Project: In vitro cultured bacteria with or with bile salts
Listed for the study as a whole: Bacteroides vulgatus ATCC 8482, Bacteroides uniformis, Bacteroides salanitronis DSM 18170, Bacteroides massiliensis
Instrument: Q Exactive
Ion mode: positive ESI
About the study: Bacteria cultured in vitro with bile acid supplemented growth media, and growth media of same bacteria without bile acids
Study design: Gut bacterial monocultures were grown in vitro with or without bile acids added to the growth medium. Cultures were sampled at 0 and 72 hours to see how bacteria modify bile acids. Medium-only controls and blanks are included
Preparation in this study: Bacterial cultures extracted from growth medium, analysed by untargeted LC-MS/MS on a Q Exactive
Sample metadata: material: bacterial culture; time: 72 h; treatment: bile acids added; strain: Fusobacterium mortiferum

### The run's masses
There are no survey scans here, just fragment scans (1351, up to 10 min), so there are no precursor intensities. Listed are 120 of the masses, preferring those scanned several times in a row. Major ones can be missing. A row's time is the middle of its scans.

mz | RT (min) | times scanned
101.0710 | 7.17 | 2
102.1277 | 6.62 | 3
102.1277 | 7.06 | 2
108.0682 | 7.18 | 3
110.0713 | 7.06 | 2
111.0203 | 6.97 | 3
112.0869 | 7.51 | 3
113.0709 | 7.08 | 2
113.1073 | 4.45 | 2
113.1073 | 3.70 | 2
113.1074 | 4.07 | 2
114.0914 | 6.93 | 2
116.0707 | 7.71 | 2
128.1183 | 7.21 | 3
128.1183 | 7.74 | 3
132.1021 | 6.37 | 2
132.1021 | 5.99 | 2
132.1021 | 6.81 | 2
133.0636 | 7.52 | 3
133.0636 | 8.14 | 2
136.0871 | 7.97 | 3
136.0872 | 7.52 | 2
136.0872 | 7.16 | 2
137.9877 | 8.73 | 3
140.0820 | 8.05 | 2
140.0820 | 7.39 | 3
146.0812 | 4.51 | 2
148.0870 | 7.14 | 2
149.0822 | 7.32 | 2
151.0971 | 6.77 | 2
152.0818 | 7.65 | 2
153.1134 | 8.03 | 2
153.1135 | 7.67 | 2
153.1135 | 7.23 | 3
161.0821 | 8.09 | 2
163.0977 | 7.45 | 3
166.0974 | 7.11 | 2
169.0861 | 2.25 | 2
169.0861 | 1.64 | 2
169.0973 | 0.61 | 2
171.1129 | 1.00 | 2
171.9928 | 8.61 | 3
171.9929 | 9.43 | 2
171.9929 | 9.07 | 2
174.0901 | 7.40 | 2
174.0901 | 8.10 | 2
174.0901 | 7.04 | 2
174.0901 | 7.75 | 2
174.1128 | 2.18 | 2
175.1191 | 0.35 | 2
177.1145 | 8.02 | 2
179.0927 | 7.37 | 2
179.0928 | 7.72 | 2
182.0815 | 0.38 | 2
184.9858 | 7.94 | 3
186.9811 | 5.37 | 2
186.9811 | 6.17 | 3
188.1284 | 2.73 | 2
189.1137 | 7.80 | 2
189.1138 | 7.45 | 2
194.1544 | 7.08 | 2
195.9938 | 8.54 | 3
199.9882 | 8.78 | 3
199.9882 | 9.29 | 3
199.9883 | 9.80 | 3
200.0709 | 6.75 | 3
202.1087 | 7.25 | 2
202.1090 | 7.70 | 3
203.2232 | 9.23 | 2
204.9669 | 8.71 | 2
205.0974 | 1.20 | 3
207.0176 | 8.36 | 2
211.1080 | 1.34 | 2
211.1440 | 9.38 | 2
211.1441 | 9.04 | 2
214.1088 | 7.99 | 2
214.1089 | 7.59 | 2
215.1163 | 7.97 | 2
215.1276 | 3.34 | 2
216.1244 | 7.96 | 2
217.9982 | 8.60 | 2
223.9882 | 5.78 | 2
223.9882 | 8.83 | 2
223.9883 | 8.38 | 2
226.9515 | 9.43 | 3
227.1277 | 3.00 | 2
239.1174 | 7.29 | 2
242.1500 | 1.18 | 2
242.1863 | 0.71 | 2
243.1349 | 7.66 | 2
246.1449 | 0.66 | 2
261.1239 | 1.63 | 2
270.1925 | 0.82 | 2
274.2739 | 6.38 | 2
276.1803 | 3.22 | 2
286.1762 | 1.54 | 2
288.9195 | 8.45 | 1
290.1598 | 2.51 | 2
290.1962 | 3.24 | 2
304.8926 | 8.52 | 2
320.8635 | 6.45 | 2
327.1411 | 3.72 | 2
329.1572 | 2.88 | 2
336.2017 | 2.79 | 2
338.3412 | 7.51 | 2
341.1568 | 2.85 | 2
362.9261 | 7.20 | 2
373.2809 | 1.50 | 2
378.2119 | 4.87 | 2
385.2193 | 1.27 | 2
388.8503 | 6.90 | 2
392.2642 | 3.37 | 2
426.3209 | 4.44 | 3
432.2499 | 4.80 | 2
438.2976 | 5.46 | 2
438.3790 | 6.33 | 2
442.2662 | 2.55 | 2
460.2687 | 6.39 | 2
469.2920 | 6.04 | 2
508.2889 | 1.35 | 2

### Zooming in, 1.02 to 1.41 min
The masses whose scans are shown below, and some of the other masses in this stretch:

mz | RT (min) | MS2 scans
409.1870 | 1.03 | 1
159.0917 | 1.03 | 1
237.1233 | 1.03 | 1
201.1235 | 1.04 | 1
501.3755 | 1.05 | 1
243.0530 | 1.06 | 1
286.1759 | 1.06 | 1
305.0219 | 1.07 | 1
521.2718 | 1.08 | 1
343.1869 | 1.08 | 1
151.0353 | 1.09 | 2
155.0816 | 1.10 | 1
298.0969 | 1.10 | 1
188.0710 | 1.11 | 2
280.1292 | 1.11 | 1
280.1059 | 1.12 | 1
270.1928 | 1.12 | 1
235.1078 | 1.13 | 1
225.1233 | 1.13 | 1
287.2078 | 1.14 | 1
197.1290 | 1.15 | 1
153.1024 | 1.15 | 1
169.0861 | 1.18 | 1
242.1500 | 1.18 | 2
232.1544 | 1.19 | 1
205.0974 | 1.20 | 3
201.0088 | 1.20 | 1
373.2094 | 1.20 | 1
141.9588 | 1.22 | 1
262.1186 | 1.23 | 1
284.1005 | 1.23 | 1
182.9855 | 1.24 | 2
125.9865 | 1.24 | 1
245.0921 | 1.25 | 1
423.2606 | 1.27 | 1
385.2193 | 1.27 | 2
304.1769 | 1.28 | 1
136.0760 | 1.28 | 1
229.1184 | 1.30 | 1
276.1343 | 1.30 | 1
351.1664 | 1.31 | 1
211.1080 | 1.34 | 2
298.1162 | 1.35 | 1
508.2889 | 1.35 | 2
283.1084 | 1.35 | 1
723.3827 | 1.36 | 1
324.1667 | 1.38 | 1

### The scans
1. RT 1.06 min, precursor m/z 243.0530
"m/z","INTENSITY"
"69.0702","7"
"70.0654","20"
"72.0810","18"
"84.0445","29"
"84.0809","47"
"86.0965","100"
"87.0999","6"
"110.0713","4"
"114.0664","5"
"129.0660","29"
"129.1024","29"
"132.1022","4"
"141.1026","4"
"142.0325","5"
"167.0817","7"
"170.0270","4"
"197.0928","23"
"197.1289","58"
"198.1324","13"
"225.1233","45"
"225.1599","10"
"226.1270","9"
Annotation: Composition C11H12KN2O2+; not identified further. This ion alone may not settle the call.

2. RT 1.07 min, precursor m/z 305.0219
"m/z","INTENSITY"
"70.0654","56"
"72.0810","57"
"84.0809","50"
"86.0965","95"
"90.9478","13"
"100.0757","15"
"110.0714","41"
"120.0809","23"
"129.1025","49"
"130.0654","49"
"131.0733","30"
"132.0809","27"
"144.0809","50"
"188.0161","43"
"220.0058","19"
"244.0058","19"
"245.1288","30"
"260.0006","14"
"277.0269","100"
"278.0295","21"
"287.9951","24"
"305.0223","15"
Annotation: Reads as iron adduct ion (FeC12H13N2O4+). This scan alone may not settle the call. (p = 0.68)

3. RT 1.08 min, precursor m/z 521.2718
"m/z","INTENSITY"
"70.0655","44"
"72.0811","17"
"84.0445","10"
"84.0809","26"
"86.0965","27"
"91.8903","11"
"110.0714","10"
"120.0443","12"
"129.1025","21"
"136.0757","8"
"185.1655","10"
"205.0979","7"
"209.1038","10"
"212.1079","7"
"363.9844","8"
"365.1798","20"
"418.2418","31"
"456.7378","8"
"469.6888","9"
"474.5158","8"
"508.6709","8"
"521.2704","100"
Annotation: Best ion formula, uncertain: C22H43KN4NaO6+. This ion alone may not settle the call. (p = 0.59).
Assigned peaks: m/z 70.0655 C4H8N+; m/z 72.0811 C4H10N+; m/z 84.0445 C4H6NO+; m/z 84.0809 C5H10N+; m/z 86.0965 C5H12N+; m/z 110.0714 C5H8N3+; m/z 120.0443 C7H6NO+; m/z 129.1025 C6H13N2O+; m/z 136.0757 C8H10NO+; m/z 185.1655 C10H21N2O+; m/z 205.0979 C11H13N2O2+; m/z 209.1038 C9H13N4O2+; m/z 212.1079 C14H14NO+; m/z 521.2704 C22H43KN4NaO6+ (precursor)

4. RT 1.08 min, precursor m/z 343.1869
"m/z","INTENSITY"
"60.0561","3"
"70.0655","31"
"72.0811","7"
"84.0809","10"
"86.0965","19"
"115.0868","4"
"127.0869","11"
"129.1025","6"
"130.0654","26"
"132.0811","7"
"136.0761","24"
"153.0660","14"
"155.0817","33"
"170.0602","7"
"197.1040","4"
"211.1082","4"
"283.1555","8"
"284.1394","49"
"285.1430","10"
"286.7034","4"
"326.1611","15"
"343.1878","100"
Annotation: Likely formula C17H22N6O2 ([M+H]+, ion C17H23N6O2+). (p = 0.90).
Assigned peaks: m/z 70.0655 C4H8N+; m/z 72.0811 C4H10N+; m/z 84.0809 C5H10N+; m/z 86.0965 C5H12N+; m/z 115.0868 C5H11N2O+; m/z 127.0869 C6H11N2O+; m/z 129.1025 C6H13N2O+; m/z 130.0654 C9H8N+; m/z 132.0811 C9H10N+; m/z 136.0761 C8H10NO+; m/z 153.0660 C7H9N2O2+; m/z 155.0817 C7H11N2O2+; m/z 170.0602 C11H8NO+; m/z 197.1040 C8H13N4O2+; m/z 283.1555 C16H19N4O+; m/z 284.1394 C16H18N3O2+; m/z 326.1611 C17H20N5O2+; m/z 343.1878 C17H23N6O2+ (precursor)
Possible structures for C17H22N6O2 [M+H]+ (probability): NC(N)=NCCCC1NC(=O)C(Cc2c[nH]c3ccccc23)NC1=O (0.50); something else (0.50)

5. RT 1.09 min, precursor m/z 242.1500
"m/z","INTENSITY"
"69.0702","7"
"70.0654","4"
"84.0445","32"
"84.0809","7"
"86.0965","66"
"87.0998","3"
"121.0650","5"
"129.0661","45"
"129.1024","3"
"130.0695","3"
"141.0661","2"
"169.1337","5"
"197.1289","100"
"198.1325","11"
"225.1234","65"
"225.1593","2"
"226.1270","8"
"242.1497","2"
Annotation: Composition C11H20N3O3+; not identified further. (p = 1.00). Class: Carboxylic acids and derivatives.
Assigned peaks: m/z 69.0702 C5H9+; m/z 70.0654 C4H8N+; m/z 84.0445 C4H6NO+; m/z 84.0809 C5H10N+; m/z 86.0965 C5H12N+; m/z 121.0650 C8H9O+; m/z 129.0661 C5H9N2O2+; m/z 169.1337 C9H17N2O+; m/z 197.1289 C10H17N2O2+; m/z 225.1234 C11H17N2O3+; m/z 242.1497 C11H20N3O3+ (precursor)

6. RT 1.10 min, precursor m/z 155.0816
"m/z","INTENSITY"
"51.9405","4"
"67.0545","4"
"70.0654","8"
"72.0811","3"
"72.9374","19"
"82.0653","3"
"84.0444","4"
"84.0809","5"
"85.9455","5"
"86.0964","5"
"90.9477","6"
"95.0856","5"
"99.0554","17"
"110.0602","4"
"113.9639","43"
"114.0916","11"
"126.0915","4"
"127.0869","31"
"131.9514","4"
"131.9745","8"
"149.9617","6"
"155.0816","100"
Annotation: Likely formula C7H10N2O2 ([M+H]+, ion C7H11N2O2+).

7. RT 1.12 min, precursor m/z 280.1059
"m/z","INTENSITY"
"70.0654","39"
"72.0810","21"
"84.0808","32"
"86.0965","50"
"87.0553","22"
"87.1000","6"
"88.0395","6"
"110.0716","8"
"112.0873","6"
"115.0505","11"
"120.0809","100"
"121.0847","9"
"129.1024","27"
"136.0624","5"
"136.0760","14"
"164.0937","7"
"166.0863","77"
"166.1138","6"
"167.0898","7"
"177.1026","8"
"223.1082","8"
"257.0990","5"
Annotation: Low-mass fragments fit 136.0760 C8H10NO+, 129.1024 C6H13N2O+, 120.0809 C8H10N+, 115.0505 C4H7N2O2+, 88.0395 C3H6NO2+, 87.0553 C3H7N2O+, 86.0965 C5H12N+, 84.0808 C5H10N+, 72.0810 C4H10N+, 70.0654 C4H8N+. Often a marker: 120.0809 (phenylalanine immonium), 86.0965 (leucine or isoleucine immonium), 84.0808 (lysine or pipecolate immonium); isomers are possible. No confident formula. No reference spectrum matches.

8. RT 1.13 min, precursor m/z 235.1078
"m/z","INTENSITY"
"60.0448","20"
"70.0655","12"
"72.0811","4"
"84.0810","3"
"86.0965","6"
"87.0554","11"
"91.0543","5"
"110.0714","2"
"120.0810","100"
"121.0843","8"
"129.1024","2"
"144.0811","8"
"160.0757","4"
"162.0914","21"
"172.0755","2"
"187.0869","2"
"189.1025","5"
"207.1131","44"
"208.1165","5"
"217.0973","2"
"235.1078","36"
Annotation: Tentatively CYCLO(-PHE-SER), O=C1NC(Cc2ccccc2)C(=O)NC1CO or a related isomer (C12H14N2O3, [M+H]+). (p = 0.62). Class: Carboxylic acids and derivatives.
Assigned peaks: m/z 60.0448 C2H6NO+; m/z 70.0655 C4H8N+; m/z 72.0811 C4H10N+; m/z 87.0554 C3H7N2O+; m/z 91.0543 C7H7+; m/z 120.0810 C8H10N+; m/z 144.0811 C10H10N+; m/z 160.0757 C10H10NO+; m/z 162.0914 C10H12NO+; m/z 189.1025 C11H13N2O+; m/z 207.1131 C11H15N2O2+; m/z 235.1078 C12H15N2O3+ (precursor)

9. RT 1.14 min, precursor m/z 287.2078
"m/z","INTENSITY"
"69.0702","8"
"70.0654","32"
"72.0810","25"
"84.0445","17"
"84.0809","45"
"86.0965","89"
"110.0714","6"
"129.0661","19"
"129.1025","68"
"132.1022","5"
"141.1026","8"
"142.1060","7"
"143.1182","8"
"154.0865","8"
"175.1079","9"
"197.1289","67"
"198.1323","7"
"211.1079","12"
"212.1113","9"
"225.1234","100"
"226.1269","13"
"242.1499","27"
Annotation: Precursor loses C2H7N to 242.1499. Low-mass fragments fit 154.0865 C8H12NO2+, 143.1182 C7H15N2O+, 141.1026 C7H13N2O+, 129.1025 C6H13N2O+, 129.0661 C5H9N2O2+, 110.0714 C5H8N3+, 86.0965 C5H12N+, 84.0809 C5H10N+, 84.0445 C4H6NO+, 72.0810 C4H10N+, 70.0654 C4H8N+, 69.0702 C5H9+. Often a marker: 86.0965 (leucine or isoleucine immonium), 84.0809 (lysine or pipecolate immonium), 84.0445 (glutamate or glutamine fragment); isomers are possible. Candidate ion formulas, none certain: C13H27N4O3+, score 0.18. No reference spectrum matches.

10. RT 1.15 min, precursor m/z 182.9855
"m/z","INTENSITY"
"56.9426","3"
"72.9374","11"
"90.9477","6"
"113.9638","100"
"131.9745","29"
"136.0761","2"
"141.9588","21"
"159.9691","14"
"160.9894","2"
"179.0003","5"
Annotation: Likely inorganic or metal-containing ion. (p = 0.80)

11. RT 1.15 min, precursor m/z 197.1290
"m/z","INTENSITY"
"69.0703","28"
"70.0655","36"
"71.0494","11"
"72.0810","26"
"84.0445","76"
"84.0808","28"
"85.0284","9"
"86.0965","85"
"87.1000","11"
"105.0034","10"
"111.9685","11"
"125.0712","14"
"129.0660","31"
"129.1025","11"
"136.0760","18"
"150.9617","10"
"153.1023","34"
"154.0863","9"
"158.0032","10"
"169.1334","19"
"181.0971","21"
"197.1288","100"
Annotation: Likely formula C10H16N2O2 ([M+H]+, ion C10H17N2O2+). (p = 0.84). Class: Carboxylic acids and derivatives.
Assigned peaks: m/z 69.0703 C5H9+; m/z 70.0655 C4H8N+; m/z 71.0494 C4H7O+; m/z 72.0810 C4H10N+; m/z 84.0445 C4H6NO+; m/z 84.0808 C5H10N+; m/z 85.0284 C4H5O2+; m/z 86.0965 C5H12N+; m/z 125.0712 C6H9N2O+; m/z 129.0660 C5H9N2O2+; m/z 129.1025 C6H13N2O+; m/z 136.0760 C8H10NO+; m/z 153.1023 C8H13N2O+; m/z 154.0863 C8H12NO2+; m/z 169.1334 C9H17N2O+; m/z 181.0971 C9H13N2O2+; m/z 197.1288 C10H17N2O2+ (precursor)
Possible structures for C10H16N2O2 [M+H]+ (probability): Fasoracetam, O=C1CCC(C(=O)N2CCCCC2)N1 (0.28); something else (0.72)

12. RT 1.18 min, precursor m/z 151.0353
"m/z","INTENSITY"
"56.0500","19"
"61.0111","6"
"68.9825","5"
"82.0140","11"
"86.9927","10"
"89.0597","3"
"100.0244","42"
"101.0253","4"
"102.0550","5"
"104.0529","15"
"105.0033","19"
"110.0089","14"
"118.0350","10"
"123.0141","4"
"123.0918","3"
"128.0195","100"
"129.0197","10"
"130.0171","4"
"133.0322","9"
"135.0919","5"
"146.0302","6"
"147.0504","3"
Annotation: Reads as magnesium adduct ion (MgC5H7N2O2+). This scan alone may not settle the call. (p = 0.77)

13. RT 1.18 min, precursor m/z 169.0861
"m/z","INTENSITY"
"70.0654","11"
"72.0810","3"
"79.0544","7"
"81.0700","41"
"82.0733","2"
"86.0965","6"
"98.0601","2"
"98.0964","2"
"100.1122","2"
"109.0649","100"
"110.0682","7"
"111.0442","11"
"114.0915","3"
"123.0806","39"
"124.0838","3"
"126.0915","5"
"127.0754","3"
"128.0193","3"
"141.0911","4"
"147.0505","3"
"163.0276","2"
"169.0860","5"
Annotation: Precursor loses CH2O2 to 123.0806, C2H4O2 to 109.0649. Low-mass fragments fit 123.0806 C8H11O+, 111.0442 C6H7O2+, 109.0649 C7H9O+, 81.0700 C6H9+, 79.0544 C6H7+. No confident formula. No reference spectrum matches.

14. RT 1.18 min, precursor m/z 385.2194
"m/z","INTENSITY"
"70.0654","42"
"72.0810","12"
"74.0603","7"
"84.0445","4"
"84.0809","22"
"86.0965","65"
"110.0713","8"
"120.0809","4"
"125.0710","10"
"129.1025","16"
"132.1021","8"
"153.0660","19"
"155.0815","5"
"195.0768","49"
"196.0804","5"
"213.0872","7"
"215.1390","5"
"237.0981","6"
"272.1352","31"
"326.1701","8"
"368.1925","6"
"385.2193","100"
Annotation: Best ion formula, uncertain: C16H29N6O5+. (p = 0.85).
Assigned peaks: m/z 70.0654 C4H8N+; m/z 72.0810 C4H10N+; m/z 74.0603 C3H8NO+; m/z 84.0445 C4H6NO+; m/z 84.0809 C5H10N+; m/z 86.0965 C5H12N+; m/z 110.0713 C5H8N3+; m/z 120.0809 C8H10N+; m/z 125.0710 C6H9N2O+; m/z 129.1025 C6H13N2O+; m/z 132.1021 C6H14NO2+; m/z 153.0660 C7H9N2O2+; m/z 155.0815 C7H11N2O2+; m/z 195.0768 C9H11N2O3+; m/z 213.0872 C9H13N2O4+; m/z 215.1390 C10H19N2O3+; m/z 237.0981 C10H13N4O3+; m/z 272.1352 C10H18N5O4+; m/z 368.1925 C16H26N5O5+; m/z 385.2193 C16H29N6O5+ (precursor)

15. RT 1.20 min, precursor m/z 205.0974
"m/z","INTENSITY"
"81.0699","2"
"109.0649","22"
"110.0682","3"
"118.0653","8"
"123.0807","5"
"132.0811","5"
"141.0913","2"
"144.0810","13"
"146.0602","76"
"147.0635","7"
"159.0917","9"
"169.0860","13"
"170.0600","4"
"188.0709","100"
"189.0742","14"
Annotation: C11H12N2O2, [M+H]+: Tryptophan or an isomer (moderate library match). NC(Cc1c[nH]c2ccccc12)C(=O)O The spectrum does not separate it from O=C(O)CNCc1c[nH]c2ccccc12. (Indoles and derivatives).
Assigned peaks: m/z 118.0653 C8H8N+; m/z 132.0811 C9H10N+; m/z 144.0810 C10H10N+; m/z 146.0602 C9H8NO+; m/z 159.0917 C10H11N2+; m/z 170.0600 C11H8NO+; m/z 188.0709 C11H10NO2+

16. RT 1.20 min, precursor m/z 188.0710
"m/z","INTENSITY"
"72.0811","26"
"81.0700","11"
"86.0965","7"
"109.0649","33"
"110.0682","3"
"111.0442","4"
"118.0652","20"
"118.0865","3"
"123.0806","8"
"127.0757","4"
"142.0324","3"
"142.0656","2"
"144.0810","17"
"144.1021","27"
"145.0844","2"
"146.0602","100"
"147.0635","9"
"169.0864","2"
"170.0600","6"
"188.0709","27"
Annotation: Composition C11H10NO2+; not identified further. (p = 1.00).
Assigned peaks: m/z 118.0652 C8H8N+; m/z 144.0810 C10H10N+; m/z 146.0602 C9H8NO+; m/z 170.0600 C11H8NO+; m/z 188.0709 C11H10NO2+ (precursor)

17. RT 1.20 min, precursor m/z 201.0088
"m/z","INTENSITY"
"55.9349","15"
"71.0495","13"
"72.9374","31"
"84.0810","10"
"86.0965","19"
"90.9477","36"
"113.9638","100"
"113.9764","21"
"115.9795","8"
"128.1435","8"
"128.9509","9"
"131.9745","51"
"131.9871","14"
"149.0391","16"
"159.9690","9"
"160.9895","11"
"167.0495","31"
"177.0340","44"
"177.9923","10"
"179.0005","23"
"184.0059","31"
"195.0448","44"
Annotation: Reads as iron adduct ion (FeC7H10N2Na+). (p = 0.96)

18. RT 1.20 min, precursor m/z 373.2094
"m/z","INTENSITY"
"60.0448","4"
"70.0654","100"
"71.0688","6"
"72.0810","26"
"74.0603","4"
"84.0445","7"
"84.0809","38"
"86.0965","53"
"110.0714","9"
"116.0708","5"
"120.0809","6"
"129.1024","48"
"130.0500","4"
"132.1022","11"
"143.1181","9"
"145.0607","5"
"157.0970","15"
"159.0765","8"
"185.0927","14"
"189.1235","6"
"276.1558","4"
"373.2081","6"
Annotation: Low-mass fragments fit 159.0765 C6H11N2O3+, 143.1181 C7H15N2O+, 132.1022 C6H14NO2+, 129.1024 C6H13N2O+, 120.0809 C8H10N+, 110.0714 C5H8N3+, 86.0965 C5H12N+, 84.0809 C5H10N+, 84.0445 C4H6NO+, 72.0810 C4H10N+, 70.0654 C4H8N+. Often a marker: 86.0965 (leucine or isoleucine immonium), 84.0809 (lysine or pipecolate immonium), 70.0654 (proline immonium); isomers are possible. No confident formula. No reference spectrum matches. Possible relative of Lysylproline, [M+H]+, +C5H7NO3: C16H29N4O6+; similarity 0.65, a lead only.

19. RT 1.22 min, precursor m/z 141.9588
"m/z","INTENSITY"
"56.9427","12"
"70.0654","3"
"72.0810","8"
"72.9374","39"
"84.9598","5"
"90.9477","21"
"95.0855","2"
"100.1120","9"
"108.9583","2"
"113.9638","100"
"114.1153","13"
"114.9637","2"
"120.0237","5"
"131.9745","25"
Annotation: Likely inorganic or metal-containing ion. (p = 0.80)

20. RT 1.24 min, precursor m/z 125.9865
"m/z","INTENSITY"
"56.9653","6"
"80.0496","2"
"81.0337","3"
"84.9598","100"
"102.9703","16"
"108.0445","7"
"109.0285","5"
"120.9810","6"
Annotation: Reads as calcium adduct ion (CaC3H4NO2+). (p = 0.65)

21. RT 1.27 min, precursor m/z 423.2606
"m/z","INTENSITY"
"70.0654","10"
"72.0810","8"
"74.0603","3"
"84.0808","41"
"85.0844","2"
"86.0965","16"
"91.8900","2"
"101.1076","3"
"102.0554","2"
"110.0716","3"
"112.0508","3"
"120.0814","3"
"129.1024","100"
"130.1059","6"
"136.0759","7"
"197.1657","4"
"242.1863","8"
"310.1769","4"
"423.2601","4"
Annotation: Tentatively Lys-Leu-Tyr, CC(C)CC(NC(=O)C(N)CCCCN)C(=O)NC(Cc1ccc(O)cc1)C(=O)O or a related isomer (C21H34N4O5, [M+H]+). (p = 0.53). Class: Polypeptides.
Assigned peaks: m/z 70.0654 C4H8N+; m/z 72.0810 C4H10N+; m/z 84.0808 C5H10N+; m/z 86.0965 C5H12N+; m/z 129.1024 C6H13N2O+; m/z 136.0759 C8H10NO+; m/z 242.1863 C12H24N3O2+; m/z 310.1769 C15H24N3O4+; m/z 423.2601 C21H35N4O5+ (precursor)
Possible structures for C21H34N4O5 [M+H]+ (probability): Lys-Leu-Tyr, CC(C)CC(NC(=O)C(N)CCCCN)C(=O)NC(Cc1ccc(O)cc1)C(=O)O (0.24); Lys-Ile-Tyr, CCC(C)C(NC(=O)C(N)CCCCN)C(=O)NC(Cc1ccc(O)cc1)C(=O)O (0.13); Leu-Lys-Tyr, CC(C)CC(N)C(=O)NC(CCCCN)C(=O)NC(Cc1ccc(O)cc1)C(=O)O (0.11); something else (0.52)

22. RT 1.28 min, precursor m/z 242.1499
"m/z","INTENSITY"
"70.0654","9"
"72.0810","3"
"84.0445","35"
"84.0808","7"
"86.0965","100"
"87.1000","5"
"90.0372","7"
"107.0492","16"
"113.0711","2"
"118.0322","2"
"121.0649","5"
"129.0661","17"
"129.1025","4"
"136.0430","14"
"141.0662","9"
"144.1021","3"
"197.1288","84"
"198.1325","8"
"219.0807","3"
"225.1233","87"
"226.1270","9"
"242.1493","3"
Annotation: Tentatively CC(C)CC1NC(=O)C(CCC(N)=O)NC1=O or a related isomer (C11H19N3O3, [M+H]+). (p = 0.62). Class: Carboxylic acids and derivatives.
Assigned peaks: m/z 70.0654 C4H8N+; m/z 84.0445 C4H6NO+; m/z 84.0808 C5H10N+; m/z 86.0965 C5H12N+; m/z 107.0492 C7H7O+; m/z 121.0649 C8H9O+; m/z 129.0661 C5H9N2O2+; m/z 129.1025 C6H13N2O+; m/z 141.0662 C6H9N2O2+; m/z 197.1288 C10H17N2O2+; m/z 225.1233 C11H17N2O3+; m/z 242.1493 C11H20N3O3+ (precursor)

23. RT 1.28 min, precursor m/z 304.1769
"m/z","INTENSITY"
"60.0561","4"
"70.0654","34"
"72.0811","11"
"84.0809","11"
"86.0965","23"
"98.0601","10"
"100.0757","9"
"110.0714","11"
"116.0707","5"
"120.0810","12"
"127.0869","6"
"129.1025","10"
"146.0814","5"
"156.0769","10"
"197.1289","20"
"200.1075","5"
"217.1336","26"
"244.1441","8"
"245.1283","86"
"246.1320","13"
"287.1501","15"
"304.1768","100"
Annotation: Likely formula C15H21N5O2 ([M+H]+, ion C15H22N5O2+). (p = 0.83). Class: Carboxylic acids and derivatives.
Assigned peaks: m/z 70.0654 C4H8N+; m/z 72.0811 C4H10N+; m/z 84.0809 C5H10N+; m/z 86.0965 C5H12N+; m/z 98.0601 C5H8NO+; m/z 100.0757 C5H10NO+; m/z 110.0714 C5H8N3+; m/z 116.0707 C5H10NO2+; m/z 120.0810 C8H10N+; m/z 127.0869 C6H11N2O+; m/z 129.1025 C6H13N2O+; m/z 156.0769 C6H10N3O2+; m/z 197.1289 C10H17N2O2+; m/z 200.1075 C13H14NO+; m/z 217.1336 C13H17N2O+; m/z 244.1441 C14H18N3O+; m/z 245.1283 C14H17N2O2+; m/z 287.1501 C15H19N4O2+; m/z 304.1768 C15H22N5O2+ (precursor)
Possible structures for C15H21N5O2 [M+H]+ (probability): N=C(N)NCCCC1NC(=O)C(Cc2ccccc2)NC1=O (0.49); something else (0.51)

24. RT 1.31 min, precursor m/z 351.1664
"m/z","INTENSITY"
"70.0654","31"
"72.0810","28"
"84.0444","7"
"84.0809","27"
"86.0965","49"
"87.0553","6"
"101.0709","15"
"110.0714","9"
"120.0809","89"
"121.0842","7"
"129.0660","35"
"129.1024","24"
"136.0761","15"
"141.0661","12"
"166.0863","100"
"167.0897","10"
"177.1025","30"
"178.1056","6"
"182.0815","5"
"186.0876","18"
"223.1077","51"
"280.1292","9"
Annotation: Likely formula C16H22N4O5 ([M+H]+, ion C16H23N4O5+). (p = 0.72).
Assigned peaks: m/z 70.0654 C4H8N+; m/z 72.0810 C4H10N+; m/z 84.0444 C4H6NO+; m/z 84.0809 C5H10N+; m/z 86.0965 C5H12N+; m/z 87.0553 C3H7N2O+; m/z 101.0709 C4H9N2O+; m/z 110.0714 C5H8N3+; m/z 120.0809 C8H10N+; m/z 129.0660 C5H9N2O2+; m/z 129.1024 C6H13N2O+; m/z 136.0761 C8H10NO+; m/z 141.0661 C6H9N2O2+; m/z 166.0863 C9H12NO2+; m/z 177.1025 C10H13N2O+; m/z 182.0815 C9H12NO3+; m/z 186.0876 C7H12N3O3+; m/z 223.1077 C11H15N2O3+; m/z 280.1292 C13H18N3O4+
Possible structures for C16H22N4O5 [M+H]+ (probability): CC(N)C(=O)NCC(=O)NCC(=O)NC(Cc1ccccc1)C(=O)O (in silico) (0.21); something else (0.79)

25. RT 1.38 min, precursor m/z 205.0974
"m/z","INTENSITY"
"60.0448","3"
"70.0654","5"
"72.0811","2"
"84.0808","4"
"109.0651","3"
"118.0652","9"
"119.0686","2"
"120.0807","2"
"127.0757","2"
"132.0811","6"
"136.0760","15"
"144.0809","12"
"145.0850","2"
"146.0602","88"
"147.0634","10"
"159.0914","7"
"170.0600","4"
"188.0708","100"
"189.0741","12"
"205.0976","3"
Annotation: Level 2: Tryptophan | C11H12N2O2 | [M+H]+ | c1[nH]c2ccccc2c1CC(N)C(=O)O The spectrum does not separate it from O=C(O)CNCc1c[nH]c2ccccc12. (Organoheterocyclic compounds / Indoles and derivatives).
Assigned peaks: m/z 118.0652 C8H8N+; m/z 132.0811 C9H10N+; m/z 144.0809 C10H10N+; m/z 146.0602 C9H8NO+; m/z 159.0914 C10H11N2+; m/z 170.0600 C11H8NO+; m/z 188.0708 C11H10NO2+; m/z 205.0976 C11H13N2O2+ (precursor)

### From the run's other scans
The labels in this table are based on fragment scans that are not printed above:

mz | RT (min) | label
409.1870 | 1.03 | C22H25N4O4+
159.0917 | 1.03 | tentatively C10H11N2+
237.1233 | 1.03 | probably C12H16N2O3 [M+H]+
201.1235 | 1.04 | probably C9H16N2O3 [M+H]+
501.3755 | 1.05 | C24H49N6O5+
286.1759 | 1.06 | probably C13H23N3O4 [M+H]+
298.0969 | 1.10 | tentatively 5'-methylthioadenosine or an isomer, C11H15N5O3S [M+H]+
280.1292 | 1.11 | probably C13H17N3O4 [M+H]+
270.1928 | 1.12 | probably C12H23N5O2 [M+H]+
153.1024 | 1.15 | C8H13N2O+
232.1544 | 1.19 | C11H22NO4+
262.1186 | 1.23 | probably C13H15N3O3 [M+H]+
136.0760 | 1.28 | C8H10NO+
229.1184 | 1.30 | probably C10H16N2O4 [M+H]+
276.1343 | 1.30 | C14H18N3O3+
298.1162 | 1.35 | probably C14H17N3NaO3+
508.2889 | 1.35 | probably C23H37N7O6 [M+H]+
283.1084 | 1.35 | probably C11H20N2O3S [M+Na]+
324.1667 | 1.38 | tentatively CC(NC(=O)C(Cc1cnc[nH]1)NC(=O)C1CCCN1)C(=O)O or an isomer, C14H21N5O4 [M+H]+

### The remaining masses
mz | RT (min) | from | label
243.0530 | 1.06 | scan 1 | probably C11H12KN2O2+
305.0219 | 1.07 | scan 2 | probably an iron adduct ion
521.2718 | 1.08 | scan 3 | tentatively C22H43KN4NaO6+
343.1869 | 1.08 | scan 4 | probably C17H22N6O2 [M+H]+
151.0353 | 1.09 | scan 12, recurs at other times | probably a magnesium adduct ion (perhaps background, or a peak's tail)
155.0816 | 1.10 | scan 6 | probably C7H10N2O2 [M+H]+
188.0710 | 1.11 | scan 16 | C11H10NO2+
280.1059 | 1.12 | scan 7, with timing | probably [M+K]+ of the molecule that gives 242.1500 (tentatively CC(C)CC1NC(=O)C(CCC(N)=O)NC1=O or an isomer)
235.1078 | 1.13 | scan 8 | tentatively CYCLO(-PHE-SER) or an isomer, C12H14N2O3 [M+H]+
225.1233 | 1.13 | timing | probably [M+H-NH3]+ of the molecule that gives 242.1500 (tentatively CC(C)CC1NC(=O)C(CCC(N)=O)NC1=O or an isomer)
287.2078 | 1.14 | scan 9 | unlabelled
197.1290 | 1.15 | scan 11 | probably C10H16N2O2 [M+H]+
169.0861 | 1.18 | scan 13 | unlabelled
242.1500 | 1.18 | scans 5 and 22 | tentatively CC(C)CC1NC(=O)C(CCC(N)=O)NC1=O or an isomer, C11H19N3O3 [M+H]+
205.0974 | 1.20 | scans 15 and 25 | putatively Tryptophan or an isomer, C11H12N2O2 [M+H]+
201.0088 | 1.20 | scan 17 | probably an iron adduct ion
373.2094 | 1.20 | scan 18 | unlabelled
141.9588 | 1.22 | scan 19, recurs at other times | probably an inorganic or metal-containing ion (perhaps background, or a peak's tail)
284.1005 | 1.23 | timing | probably [M+Na]+ of the molecule that gives 262.1186 (C13H15N3O3)
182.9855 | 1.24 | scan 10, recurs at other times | probably an inorganic or metal-containing ion (perhaps background, or a peak's tail)
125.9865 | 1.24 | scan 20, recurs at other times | probably a calcium adduct ion (perhaps background, or a peak's tail)
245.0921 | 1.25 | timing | probably [M+H-NH3]+ of the molecule that gives 262.1186 (C13H15N3O3)
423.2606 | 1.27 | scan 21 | tentatively Lys-Leu-Tyr or an isomer, C21H34N4O5 [M+H]+
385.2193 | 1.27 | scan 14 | tentatively C16H29N6O5+
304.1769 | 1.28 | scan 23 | probably C15H21N5O2 [M+H]+
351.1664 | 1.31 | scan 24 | probably C16H22N4O5 [M+H]+
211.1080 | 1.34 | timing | probably [M+H-H2O]+ of the molecule that gives 229.1184 (C10H16N2O4)
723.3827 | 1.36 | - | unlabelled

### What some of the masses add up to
- At 1.18 min, 3 masses probably come from one molecule, tentatively CC(C)CC1NC(=O)C(CCC(N)=O)NC1=O or an isomer (C11H19N3O3): 242.1500 [M+H]+, 280.1059 [M+K]+ and 225.1233 [M+H-NH3]+.
- At 1.23 min, 3 masses probably come from one molecule, C13H15N3O3: 262.1186 [M+H]+, 284.1005 [M+Na]+ and 245.0921 [M+H-NH3]+.
- At 1.30 min, 2 masses probably come from one molecule, C10H16N2O4: 229.1184 [M+H]+ and 211.1080 [M+H-H2O]+.